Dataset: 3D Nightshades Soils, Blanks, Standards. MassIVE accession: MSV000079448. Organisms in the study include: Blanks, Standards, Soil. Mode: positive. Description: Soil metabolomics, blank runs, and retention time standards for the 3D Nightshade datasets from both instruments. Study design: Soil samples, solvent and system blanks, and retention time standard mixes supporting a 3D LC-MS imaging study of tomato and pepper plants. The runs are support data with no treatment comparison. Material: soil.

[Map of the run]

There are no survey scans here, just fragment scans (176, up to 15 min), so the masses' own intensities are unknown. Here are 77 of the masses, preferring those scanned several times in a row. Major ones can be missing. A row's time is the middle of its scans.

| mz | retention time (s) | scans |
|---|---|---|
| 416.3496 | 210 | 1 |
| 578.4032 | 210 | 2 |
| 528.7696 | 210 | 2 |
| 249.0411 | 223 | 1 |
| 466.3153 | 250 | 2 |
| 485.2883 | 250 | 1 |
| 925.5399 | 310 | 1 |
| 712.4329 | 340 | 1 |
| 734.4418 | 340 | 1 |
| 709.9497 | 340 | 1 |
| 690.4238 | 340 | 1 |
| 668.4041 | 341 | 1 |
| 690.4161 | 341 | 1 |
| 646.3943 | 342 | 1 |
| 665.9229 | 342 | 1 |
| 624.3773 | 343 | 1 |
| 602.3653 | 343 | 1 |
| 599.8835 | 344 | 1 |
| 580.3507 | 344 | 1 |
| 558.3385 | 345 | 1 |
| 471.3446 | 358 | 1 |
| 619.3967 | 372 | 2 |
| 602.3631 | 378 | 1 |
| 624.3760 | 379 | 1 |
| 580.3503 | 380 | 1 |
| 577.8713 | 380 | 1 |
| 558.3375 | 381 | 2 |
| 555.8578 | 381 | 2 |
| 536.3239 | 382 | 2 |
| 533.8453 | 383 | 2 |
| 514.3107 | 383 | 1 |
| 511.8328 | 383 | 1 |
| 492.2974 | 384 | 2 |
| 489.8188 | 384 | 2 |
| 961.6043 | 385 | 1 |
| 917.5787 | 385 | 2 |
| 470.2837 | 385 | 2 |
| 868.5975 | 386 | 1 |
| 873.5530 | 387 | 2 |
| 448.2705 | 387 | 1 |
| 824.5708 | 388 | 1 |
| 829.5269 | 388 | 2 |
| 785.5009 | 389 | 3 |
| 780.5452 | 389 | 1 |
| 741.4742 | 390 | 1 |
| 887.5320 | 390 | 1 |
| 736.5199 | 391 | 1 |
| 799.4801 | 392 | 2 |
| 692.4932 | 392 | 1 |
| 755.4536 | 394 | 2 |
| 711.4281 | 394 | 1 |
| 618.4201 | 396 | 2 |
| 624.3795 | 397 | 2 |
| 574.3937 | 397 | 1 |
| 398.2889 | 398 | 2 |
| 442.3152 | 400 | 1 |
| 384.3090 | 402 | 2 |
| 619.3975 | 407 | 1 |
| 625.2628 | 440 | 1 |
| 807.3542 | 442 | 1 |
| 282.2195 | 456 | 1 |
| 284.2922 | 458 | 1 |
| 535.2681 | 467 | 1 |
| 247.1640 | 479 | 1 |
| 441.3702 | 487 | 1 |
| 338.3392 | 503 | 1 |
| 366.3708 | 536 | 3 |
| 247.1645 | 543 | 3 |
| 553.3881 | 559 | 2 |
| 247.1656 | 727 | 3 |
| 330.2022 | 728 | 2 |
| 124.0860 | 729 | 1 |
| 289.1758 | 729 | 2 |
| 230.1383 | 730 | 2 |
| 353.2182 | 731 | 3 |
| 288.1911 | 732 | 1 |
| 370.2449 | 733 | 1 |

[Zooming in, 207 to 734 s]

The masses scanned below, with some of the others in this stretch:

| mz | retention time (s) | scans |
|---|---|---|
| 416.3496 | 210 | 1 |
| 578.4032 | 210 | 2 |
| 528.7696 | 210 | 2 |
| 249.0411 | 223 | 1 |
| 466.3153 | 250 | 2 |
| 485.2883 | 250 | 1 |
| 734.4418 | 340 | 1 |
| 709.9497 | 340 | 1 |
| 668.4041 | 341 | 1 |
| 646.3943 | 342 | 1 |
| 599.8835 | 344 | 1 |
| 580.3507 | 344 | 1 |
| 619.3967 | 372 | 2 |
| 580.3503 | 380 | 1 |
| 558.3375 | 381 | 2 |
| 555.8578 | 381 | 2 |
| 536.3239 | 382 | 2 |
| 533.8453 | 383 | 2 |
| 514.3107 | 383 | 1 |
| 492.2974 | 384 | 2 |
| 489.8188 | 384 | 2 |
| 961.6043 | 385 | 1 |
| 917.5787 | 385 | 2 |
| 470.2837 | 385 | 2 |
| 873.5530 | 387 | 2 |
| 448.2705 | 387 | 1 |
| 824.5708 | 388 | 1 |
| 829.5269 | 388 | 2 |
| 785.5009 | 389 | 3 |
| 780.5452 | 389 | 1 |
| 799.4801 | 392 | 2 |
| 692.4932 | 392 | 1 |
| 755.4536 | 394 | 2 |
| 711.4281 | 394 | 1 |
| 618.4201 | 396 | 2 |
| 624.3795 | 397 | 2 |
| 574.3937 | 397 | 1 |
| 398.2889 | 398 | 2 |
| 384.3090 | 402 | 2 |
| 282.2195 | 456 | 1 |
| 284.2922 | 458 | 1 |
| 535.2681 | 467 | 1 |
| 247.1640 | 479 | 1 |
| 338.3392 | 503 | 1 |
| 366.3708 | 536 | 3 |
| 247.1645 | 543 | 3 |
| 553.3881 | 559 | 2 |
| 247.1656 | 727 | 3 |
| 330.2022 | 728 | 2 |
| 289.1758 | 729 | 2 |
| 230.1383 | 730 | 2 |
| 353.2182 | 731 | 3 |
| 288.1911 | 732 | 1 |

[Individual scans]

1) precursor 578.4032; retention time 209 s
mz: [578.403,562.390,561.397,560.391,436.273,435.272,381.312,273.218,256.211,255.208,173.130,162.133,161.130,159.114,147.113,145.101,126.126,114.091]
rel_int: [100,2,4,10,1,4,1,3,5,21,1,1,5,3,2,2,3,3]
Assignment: Likely CC1CCC2(NC1)OC1CC3C4CCC5CC(OC6OC(CO)C(O)C(O)C6O)CCC5(C)C4CCC3(C)C1C2C or a close isomer (C33H55NO7, [M+H]+). Likely class: Steroids and steroid derivatives.
Fragment ions: 578.403: precursor | 560.391: C33H54NO6+ loss of H2O | 436.273: C24H38NO6+ loss of C9H18O | 435.272: C25H39O6+ loss of C8H17NO | 381.312: C27H41O+ loss of C6H15NO6 | 273.218: C19H29O+ | 255.208: C19H27+ | 145.101: C11H13+ | 126.126: C8H16N+ | 114.091: C6H12NO+

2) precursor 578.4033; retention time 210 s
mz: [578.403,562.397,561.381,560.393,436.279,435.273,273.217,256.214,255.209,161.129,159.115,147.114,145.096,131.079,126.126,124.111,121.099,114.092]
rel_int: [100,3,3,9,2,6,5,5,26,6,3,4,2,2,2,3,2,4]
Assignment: Likely CC1CCC2(NC1)OC1CC3C4CCC5CC(OC6OC(CO)C(O)C(O)C6O)CCC5(C)C4CCC3(C)C1C2C or a close isomer (C33H55NO7, [M+H]+). Likely class: Steroids and steroid derivatives.
Fragment ions: 578.403: precursor | 561.381: C33H53O7+ loss of NH3 | 560.393: C33H54NO6+ loss of H2O | 435.273: C25H39O6+ loss of C8H17NO | 255.209: C19H27+ | 159.115: C12H15+ | 126.126: C8H16N+ | 124.111: C8H14N+ | 121.099: C9H13+ | 114.092: C6H12NO+

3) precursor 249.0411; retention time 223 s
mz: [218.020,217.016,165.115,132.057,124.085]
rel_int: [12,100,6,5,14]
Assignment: Neutral losses: CH4O to 217.016. Tentative formulas, best first: C12H10ClN2O2+, score 0.17.

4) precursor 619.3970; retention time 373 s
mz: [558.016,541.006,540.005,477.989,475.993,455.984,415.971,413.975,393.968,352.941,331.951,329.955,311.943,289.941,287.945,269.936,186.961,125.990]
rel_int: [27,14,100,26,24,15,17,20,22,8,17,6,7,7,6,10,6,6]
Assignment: Tentative composition C30H60NaO11+. Much of the strong signal is not assigned to this ion.

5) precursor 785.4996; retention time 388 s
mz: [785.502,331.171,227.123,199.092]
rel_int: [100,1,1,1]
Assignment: Tentatively CCC(C)(C)c1ccc(OCCOCCOCCOCCOCCOCCOCCOCCOCCOCCOCCOCCO)c(C(C)(C)CC)c1 (C40H74O13, [M+Na]+). Another ion of the same compound would help confirm this.
Fragment ions: 785.502: precursor | 227.123: C10H20NaO4+ | 199.092: C8H16NaO4+

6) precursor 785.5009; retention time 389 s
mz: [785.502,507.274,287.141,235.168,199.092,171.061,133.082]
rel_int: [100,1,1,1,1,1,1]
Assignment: Tentatively CCC(C)(C)c1ccc(OCCOCCOCCOCCOCCOCCOCCOCCOCCOCCOCCOCCO)c(C(C)(C)CC)c1 (C40H74O13, [M+Na]+). Another ion of the same compound would help confirm this.
Fragment ions: 785.502: precursor | 199.092: C8H16NaO4+ | 171.061: C6H12NaO4+

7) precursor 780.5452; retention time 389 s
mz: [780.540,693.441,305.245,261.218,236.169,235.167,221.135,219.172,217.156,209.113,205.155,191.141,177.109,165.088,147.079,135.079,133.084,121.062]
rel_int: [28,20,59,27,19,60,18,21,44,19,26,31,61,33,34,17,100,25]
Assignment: Comes out with scan 5, and the two masses fit one molecule, C40H74O13, as [M+Na]+ there and [M+NH4]+ here. Likely CCC(C)(C)c1ccc(OCCOCCOCCOCCOCCOCCOCCOCCOCCOCCOCCOCCO)c(C(C)(C)CC)c1 (C40H74O13, [M+NH4]+).
Fragment ions: 780.540: precursor | 693.441: C35H65O13+ loss of C5H13N | 305.245: C20H33O2+ (*CCOCCOc1ccc(C(C)(C)CC)cc1C(C)(C)CC) | 235.167: C15H23O2+ | 221.135: C17H17+ | 219.172: C15H23O+ | 191.141: C13H19O+ | 147.079: C10H11O+ | 135.079: C9H11O+ | 133.084: C6H13O3+ (*CCOCCOCCO)
Candidates for C40H74O13 [M+NH4]+, with the chance of each: CCC(C)(C)c1ccc(OCCOCCOCCOCCOCCOCCOCCOCCOCCOCCOCCOCCO)c(C(C)(C)CC)c1 (0.70) | none of these (0.30)

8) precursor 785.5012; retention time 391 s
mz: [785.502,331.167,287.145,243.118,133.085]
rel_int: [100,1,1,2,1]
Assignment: Comes out with scan 7, and the two masses fit one molecule, C40H74O13, as [M+NH4]+ there and [M+Na]+ here. Tentatively CCC(C)(C)c1ccc(OCCOCCOCCOCCOCCOCCOCCOCCOCCOCCOCCOCCO)c(C(C)(C)CC)c1 (C40H74O13, [M+Na]+). Another ion of the same compound would help confirm this.
Fragment ions: 785.502: precursor | 133.085: C6H13O3+

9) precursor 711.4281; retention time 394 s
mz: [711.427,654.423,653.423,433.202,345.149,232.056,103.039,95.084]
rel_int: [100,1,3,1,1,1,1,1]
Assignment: By mass alone: 103.039 C4H7O3+. Tentative formulas, best first: C45H59O7+, score 0.08.

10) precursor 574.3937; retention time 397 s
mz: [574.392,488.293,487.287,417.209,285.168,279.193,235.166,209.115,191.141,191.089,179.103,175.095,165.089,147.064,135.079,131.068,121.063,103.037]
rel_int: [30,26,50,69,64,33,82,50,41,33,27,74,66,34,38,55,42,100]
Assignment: Likely formula C30H52O9 ([M+NH4]+, ion C30H56NO9+).
Fragment ions: 574.392: precursor | 487.287: C25H43O9+ loss of C5H13N | 417.209: C20H33O9+ loss of C10H23N | 285.168: C15H25O5+ | 279.193: C17H27O3+ | 235.166: C15H23O2+ | 209.115: C12H17O3+ | 191.141: C13H19O+ | 191.089: C8H15O5+ | 175.095: C8H15O4+ | 147.064: C6H11O4+ | 135.079: C9H11O+ | 131.068: C6H11O3+ | 121.063: C8H9O+ | 103.037: C4H7O3+

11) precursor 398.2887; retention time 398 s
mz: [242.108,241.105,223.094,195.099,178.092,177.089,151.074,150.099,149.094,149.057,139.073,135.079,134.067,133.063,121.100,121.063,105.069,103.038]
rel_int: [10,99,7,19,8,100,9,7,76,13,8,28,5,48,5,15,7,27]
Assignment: Likely formula C22H36O5 ([M+NH4]+, ion C22H40NO5+).
Fragment ions: 241.105: C12H17O5+ loss of C10H23N | 195.099: C11H15O3+ | 177.089: C11H13O2+ | 151.074: C9H11O2+ | 149.094: C10H13O+ | 139.073: C8H11O2+ | 135.079: C9H11O+ | 133.063: C9H9O+ | 121.100: C9H13+ | 121.063: C8H9O+ | 105.069: C8H9+ | 103.038: C4H7O3+

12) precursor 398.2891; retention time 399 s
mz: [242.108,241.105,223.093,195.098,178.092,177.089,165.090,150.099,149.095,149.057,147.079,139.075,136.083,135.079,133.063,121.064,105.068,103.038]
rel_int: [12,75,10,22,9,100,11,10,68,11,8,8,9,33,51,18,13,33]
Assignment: Likely formula C22H36O5 ([M+NH4]+, ion C22H40NO5+).
Fragment ions: 241.105: C12H17O5+ loss of C10H23N | 177.089: C11H13O2+ | 165.090: C10H13O2+ | 149.095: C10H13O+ | 147.079: C10H11O+ | 139.075: C8H11O2+ | 135.079: C9H11O+ | 133.063: C9H9O+ | 121.064: C8H9O+ | 103.038: C4H7O3+

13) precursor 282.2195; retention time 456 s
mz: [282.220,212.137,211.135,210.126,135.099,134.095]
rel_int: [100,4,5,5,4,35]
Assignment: Tentatively N-phenyl-4-(2,4,4-trimethylpentan-2-yl)aniline, CC(C)(C)CC(C)(C)c1ccc(Nc2ccccc2)cc1 (C20H27N, [M+H]+).
Fragment ions: 282.220: precursor | 210.126: C15H16N+ loss of C5H12 | 134.095: C9H12N+ loss of C11H16
Candidates for C20H27N [M+H]+, with the chance of each: N-phenyl-4-(2,4,4-trimethylpentan-2-yl)aniline, CC(C)(C)CC(C)(C)c1ccc(Nc2ccccc2)cc1 (0.57) | DBDPA, CC(C)(C)c1ccc(Nc2ccc(C(C)(C)C)cc2)cc1 (0.10) | 4-(2-methylheptan-2-yl)-N-phenylaniline, CCCCCC(C)(C)c1ccc(Nc2ccccc2)cc1 (0.06) | none of these (0.27)

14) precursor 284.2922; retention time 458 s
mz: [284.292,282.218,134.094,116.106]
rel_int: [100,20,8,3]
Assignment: Tentative composition C18H38NO+.

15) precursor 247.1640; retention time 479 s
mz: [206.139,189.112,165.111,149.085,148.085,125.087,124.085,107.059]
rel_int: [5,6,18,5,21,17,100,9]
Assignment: Tentative composition C12H19N6+.
Fragment ions: 206.139: C10H16N5+ loss of C2H3N | 189.112: C10H13N4+ loss of C2H6N2 | 124.085: C6H10N3+ loss of C6H9N3 | 107.059: C6H7N2+ loss of C6H12N4

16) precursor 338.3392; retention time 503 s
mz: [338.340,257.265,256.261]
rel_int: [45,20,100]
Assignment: Tentative composition C22H44NO+.
Fragment ions: 338.340: precursor | 256.261: C16H34NO+ loss of C6H10
Candidates for C22H43NO [M+H]+, with the chance of each: N-cyclohexylhexadecanamide, CCCCCCCCCCCCCCCC(=O)NC1CCCCC1 (0.33) | none of these (0.67)

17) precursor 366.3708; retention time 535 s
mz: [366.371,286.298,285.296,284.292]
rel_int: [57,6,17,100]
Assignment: Tentatively N-cyclohexyloctadecanamide, CCCCCCCCCCCCCCCCCC(=O)NC1CCCCC1 or a related isomer (C24H47NO, [M+H]+).
Fragment ions: 366.371: precursor | 284.292: C18H38NO+ loss of C6H10

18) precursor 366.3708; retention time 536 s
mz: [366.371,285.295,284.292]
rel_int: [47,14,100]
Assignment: Tentatively N-cyclohexyloctadecanamide, CCCCCCCCCCCCCCCCCC(=O)NC1CCCCC1 or a related isomer (C24H47NO, [M+H]+).
Fragment ions: 366.371: precursor | 284.292: C18H38NO+ loss of C6H10

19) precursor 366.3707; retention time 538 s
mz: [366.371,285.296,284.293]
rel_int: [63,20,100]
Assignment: Tentatively N-cyclohexyloctadecanamide, CCCCCCCCCCCCCCCCCC(=O)NC1CCCCC1 or a related isomer (C24H47NO, [M+H]+).
Fragment ions: 366.371: precursor | 284.293: C18H38NO+ loss of C6H10

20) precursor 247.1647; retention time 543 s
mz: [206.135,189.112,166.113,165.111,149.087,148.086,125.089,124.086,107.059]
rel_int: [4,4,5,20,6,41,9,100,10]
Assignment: Tentative composition C12H19N6+.
Fragment ions: 189.112: C10H13N4+ loss of C2H6N2 | 165.111: C8H13N4+ loss of C4H6N2 | 148.086: C8H10N3+ loss of C4H9N3 | 124.086: C6H10N3+ loss of C6H9N3 | 107.059: C6H7N2+ loss of C6H12N4

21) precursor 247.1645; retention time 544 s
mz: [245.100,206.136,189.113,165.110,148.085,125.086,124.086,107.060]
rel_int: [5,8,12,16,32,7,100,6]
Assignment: Tentative composition C12H19N6+.
Fragment ions: 189.113: C10H13N4+ loss of C2H6N2 | 148.085: C8H10N3+ loss of C4H9N3 | 124.086: C6H10N3+ loss of C6H9N3 | 107.060: C6H7N2+ loss of C6H12N4

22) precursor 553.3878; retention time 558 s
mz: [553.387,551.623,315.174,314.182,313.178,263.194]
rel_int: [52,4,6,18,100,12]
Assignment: Likely formula C30H58O5S ([M+Na]+, ion C30H58NaO5S+).
Fragment ions: 553.387: precursor | 313.178: C15H30NaO3S+
Candidates for C30H58O5S [M+Na]+, with the chance of each: Didodecyl 3,3'-sulphinylbispropionate, CCCCCCCCCCCCOC(=O)CC[S+]([O-])CCC(=O)OCCCCCCCCCCCC (0.37) | none of these (0.63)

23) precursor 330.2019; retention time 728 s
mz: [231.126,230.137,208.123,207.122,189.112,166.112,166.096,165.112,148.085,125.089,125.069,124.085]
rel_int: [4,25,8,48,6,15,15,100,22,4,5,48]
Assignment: Tentative formulas, best first: C15H28N3O5+, score 0.16.

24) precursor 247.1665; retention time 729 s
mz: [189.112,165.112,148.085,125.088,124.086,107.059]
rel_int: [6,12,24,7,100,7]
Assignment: Tentative composition C12H19N6+.
Fragment ions: 189.112: C10H13N4+ loss of C2H6N2 | 165.112: C8H13N4+ loss of C4H6N2 | 148.085: C8H10N3+ loss of C4H9N3 | 124.086: C6H10N3+ loss of C6H9N3 | 107.059: C6H7N2+ loss of C6H12N4

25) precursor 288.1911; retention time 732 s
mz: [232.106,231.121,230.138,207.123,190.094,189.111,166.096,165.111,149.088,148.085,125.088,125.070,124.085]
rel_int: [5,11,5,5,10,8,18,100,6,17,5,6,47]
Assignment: Tentative formulas, best first: C13H26N3O4+, score 0.37.

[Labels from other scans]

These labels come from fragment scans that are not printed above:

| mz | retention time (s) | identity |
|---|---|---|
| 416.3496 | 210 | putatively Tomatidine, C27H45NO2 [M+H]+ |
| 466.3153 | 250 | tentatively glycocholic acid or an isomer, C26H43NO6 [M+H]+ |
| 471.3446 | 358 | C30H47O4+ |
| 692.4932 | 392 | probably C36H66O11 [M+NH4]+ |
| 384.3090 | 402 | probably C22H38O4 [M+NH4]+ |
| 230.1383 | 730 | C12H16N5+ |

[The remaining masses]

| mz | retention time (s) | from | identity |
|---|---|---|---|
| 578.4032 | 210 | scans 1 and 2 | likely CC1CCC2(NC1)OC1CC3C4CCC5CC(OC6OC(CO)C(O)C(O)C6O)CCC5(C)C4CCC3(C)C1C2C or an isomer, C33H55NO7 [M+H]+ |
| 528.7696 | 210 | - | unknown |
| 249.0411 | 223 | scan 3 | unknown |
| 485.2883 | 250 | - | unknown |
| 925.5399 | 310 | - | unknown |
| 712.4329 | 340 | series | likely a PEG-type polymer or detergent, in a series with steps of C2H4O |
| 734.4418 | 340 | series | likely a PEG-type polymer or detergent, in a series with steps of C2H4O |
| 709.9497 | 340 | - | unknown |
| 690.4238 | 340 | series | likely a PEG-type polymer or detergent, in a series with steps of C2H4O |
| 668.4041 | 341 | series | likely a PEG-type polymer or detergent, in a series with steps of C2H4O |
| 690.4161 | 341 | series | likely a PEG-type polymer or detergent, in a series with steps of C2H4O |
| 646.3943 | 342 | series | likely a PEG-type polymer or detergent, in a series with steps of C2H4O |
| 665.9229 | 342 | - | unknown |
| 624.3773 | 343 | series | likely a PEG-type polymer or detergent, in a series with steps of C2H4O |
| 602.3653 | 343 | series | likely a PEG-type polymer or detergent, in a series with steps of C2H4O |
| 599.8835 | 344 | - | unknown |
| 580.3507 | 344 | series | likely a PEG-type polymer or detergent, in a series with steps of C2H4O |
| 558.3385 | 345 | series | likely a PEG-type polymer or detergent, in a series with steps of C2H4O |
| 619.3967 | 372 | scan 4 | tentatively C30H60NaO11+ (the spectrum may be mixed) |
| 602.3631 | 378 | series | likely a PEG-type polymer or detergent, in a series with steps of C2H4O |
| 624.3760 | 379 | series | likely a PEG-type polymer or detergent, in a series with steps of C2H4O |
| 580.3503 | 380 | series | likely a PEG-type polymer or detergent, in a series with steps of C2H4O |
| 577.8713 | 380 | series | likely a PEG-type polymer or detergent, in a series with steps of C2H4O |
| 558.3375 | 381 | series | likely a PEG-type polymer or detergent, in a series with steps of C2H4O |
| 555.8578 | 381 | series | likely a PEG-type polymer or detergent, in a series with steps of C2H4O |
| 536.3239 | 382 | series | likely a PEG-type polymer or detergent, in a series with steps of C2H4O |
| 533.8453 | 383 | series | likely a PEG-type polymer or detergent, in a series with steps of C2H4O |
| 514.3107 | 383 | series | likely a PEG-type polymer or detergent, in a series with steps of C2H4O |
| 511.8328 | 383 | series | likely a PEG-type polymer or detergent, in a series with steps of C2H4O |
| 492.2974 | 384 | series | likely a PEG-type polymer or detergent, in a series with steps of C2H4O |
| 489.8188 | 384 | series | likely a PEG-type polymer or detergent, in a series with steps of C2H4O |
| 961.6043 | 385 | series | likely a PEG-type polymer or detergent, in a series with steps of C2H4O |
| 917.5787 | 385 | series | likely a PEG-type polymer or detergent, in a series with steps of C2H4O |
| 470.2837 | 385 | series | likely a PEG-type polymer or detergent, in a series with steps of C2H4O |
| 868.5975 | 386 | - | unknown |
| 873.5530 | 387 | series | likely a PEG-type polymer or detergent, in a series with steps of C2H4O |
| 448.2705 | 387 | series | likely a PEG-type polymer or detergent, in a series with steps of C2H4O |
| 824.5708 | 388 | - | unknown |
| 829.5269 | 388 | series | likely a PEG-type polymer or detergent, in a series with steps of C2H4O |
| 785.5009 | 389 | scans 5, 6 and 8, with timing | probably [M+Na]+ of the molecule that gives 780.5452 (C40H74O13), usually a lab contaminant |
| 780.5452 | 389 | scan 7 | likely CCC(C)(C)c1ccc(OCCOCCOCCOCCOCCOCCOCCOCCOCCOCCOCCOCCO)c(C(C)(C)CC)c1, C40H74O13 [M+NH4]+, usually a lab contaminant |
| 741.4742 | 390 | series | likely a PEG-type polymer or detergent, in a series with steps of C2H4O |
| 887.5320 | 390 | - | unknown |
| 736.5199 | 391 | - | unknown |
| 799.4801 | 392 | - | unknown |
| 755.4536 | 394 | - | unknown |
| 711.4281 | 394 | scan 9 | unknown |
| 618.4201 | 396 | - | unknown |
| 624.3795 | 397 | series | likely a PEG-type polymer or detergent, in a series with steps of C2H4O |
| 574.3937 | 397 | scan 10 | probably C30H52O9 [M+NH4]+ |
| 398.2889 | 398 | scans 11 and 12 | probably C22H36O5 [M+NH4]+ |
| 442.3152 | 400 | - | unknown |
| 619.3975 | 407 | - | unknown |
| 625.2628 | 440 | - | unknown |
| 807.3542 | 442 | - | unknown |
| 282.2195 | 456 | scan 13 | tentatively N-phenyl-4-(2,4,4-trimethylpentan-2-yl)aniline, C20H27N [M+H]+, usually a lab contaminant |
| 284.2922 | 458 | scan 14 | tentatively C18H38NO+ |
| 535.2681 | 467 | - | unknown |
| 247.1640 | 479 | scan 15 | tentatively C12H19N6+ |
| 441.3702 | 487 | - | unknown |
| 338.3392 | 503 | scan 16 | tentatively C22H44NO+ |
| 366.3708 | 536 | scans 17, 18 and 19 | tentatively N-cyclohexyloctadecanamide or an isomer, C24H47NO [M+H]+, usually a lab contaminant |
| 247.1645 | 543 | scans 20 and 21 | tentatively C12H19N6+ |
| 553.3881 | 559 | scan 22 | probably C30H58O5S [M+Na]+ |
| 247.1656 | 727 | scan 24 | tentatively C12H19N6+ |
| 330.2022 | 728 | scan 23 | unknown |
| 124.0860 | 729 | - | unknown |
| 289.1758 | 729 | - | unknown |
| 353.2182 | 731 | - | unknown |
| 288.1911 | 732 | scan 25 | unknown |
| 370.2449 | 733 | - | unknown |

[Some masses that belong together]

- At 389 s, 2 masses probably come from one molecule, likely CCC(C)(C)c1ccc(OCCOCCOCCOCCOCCOCCOCCOCCOCCOCCOCCOCCO)c(C(C)(C)CC)c1 (C40H74O13), usually a lab contaminant: 780.5452 [M+NH4]+ and 785.5009 [M+Na]+.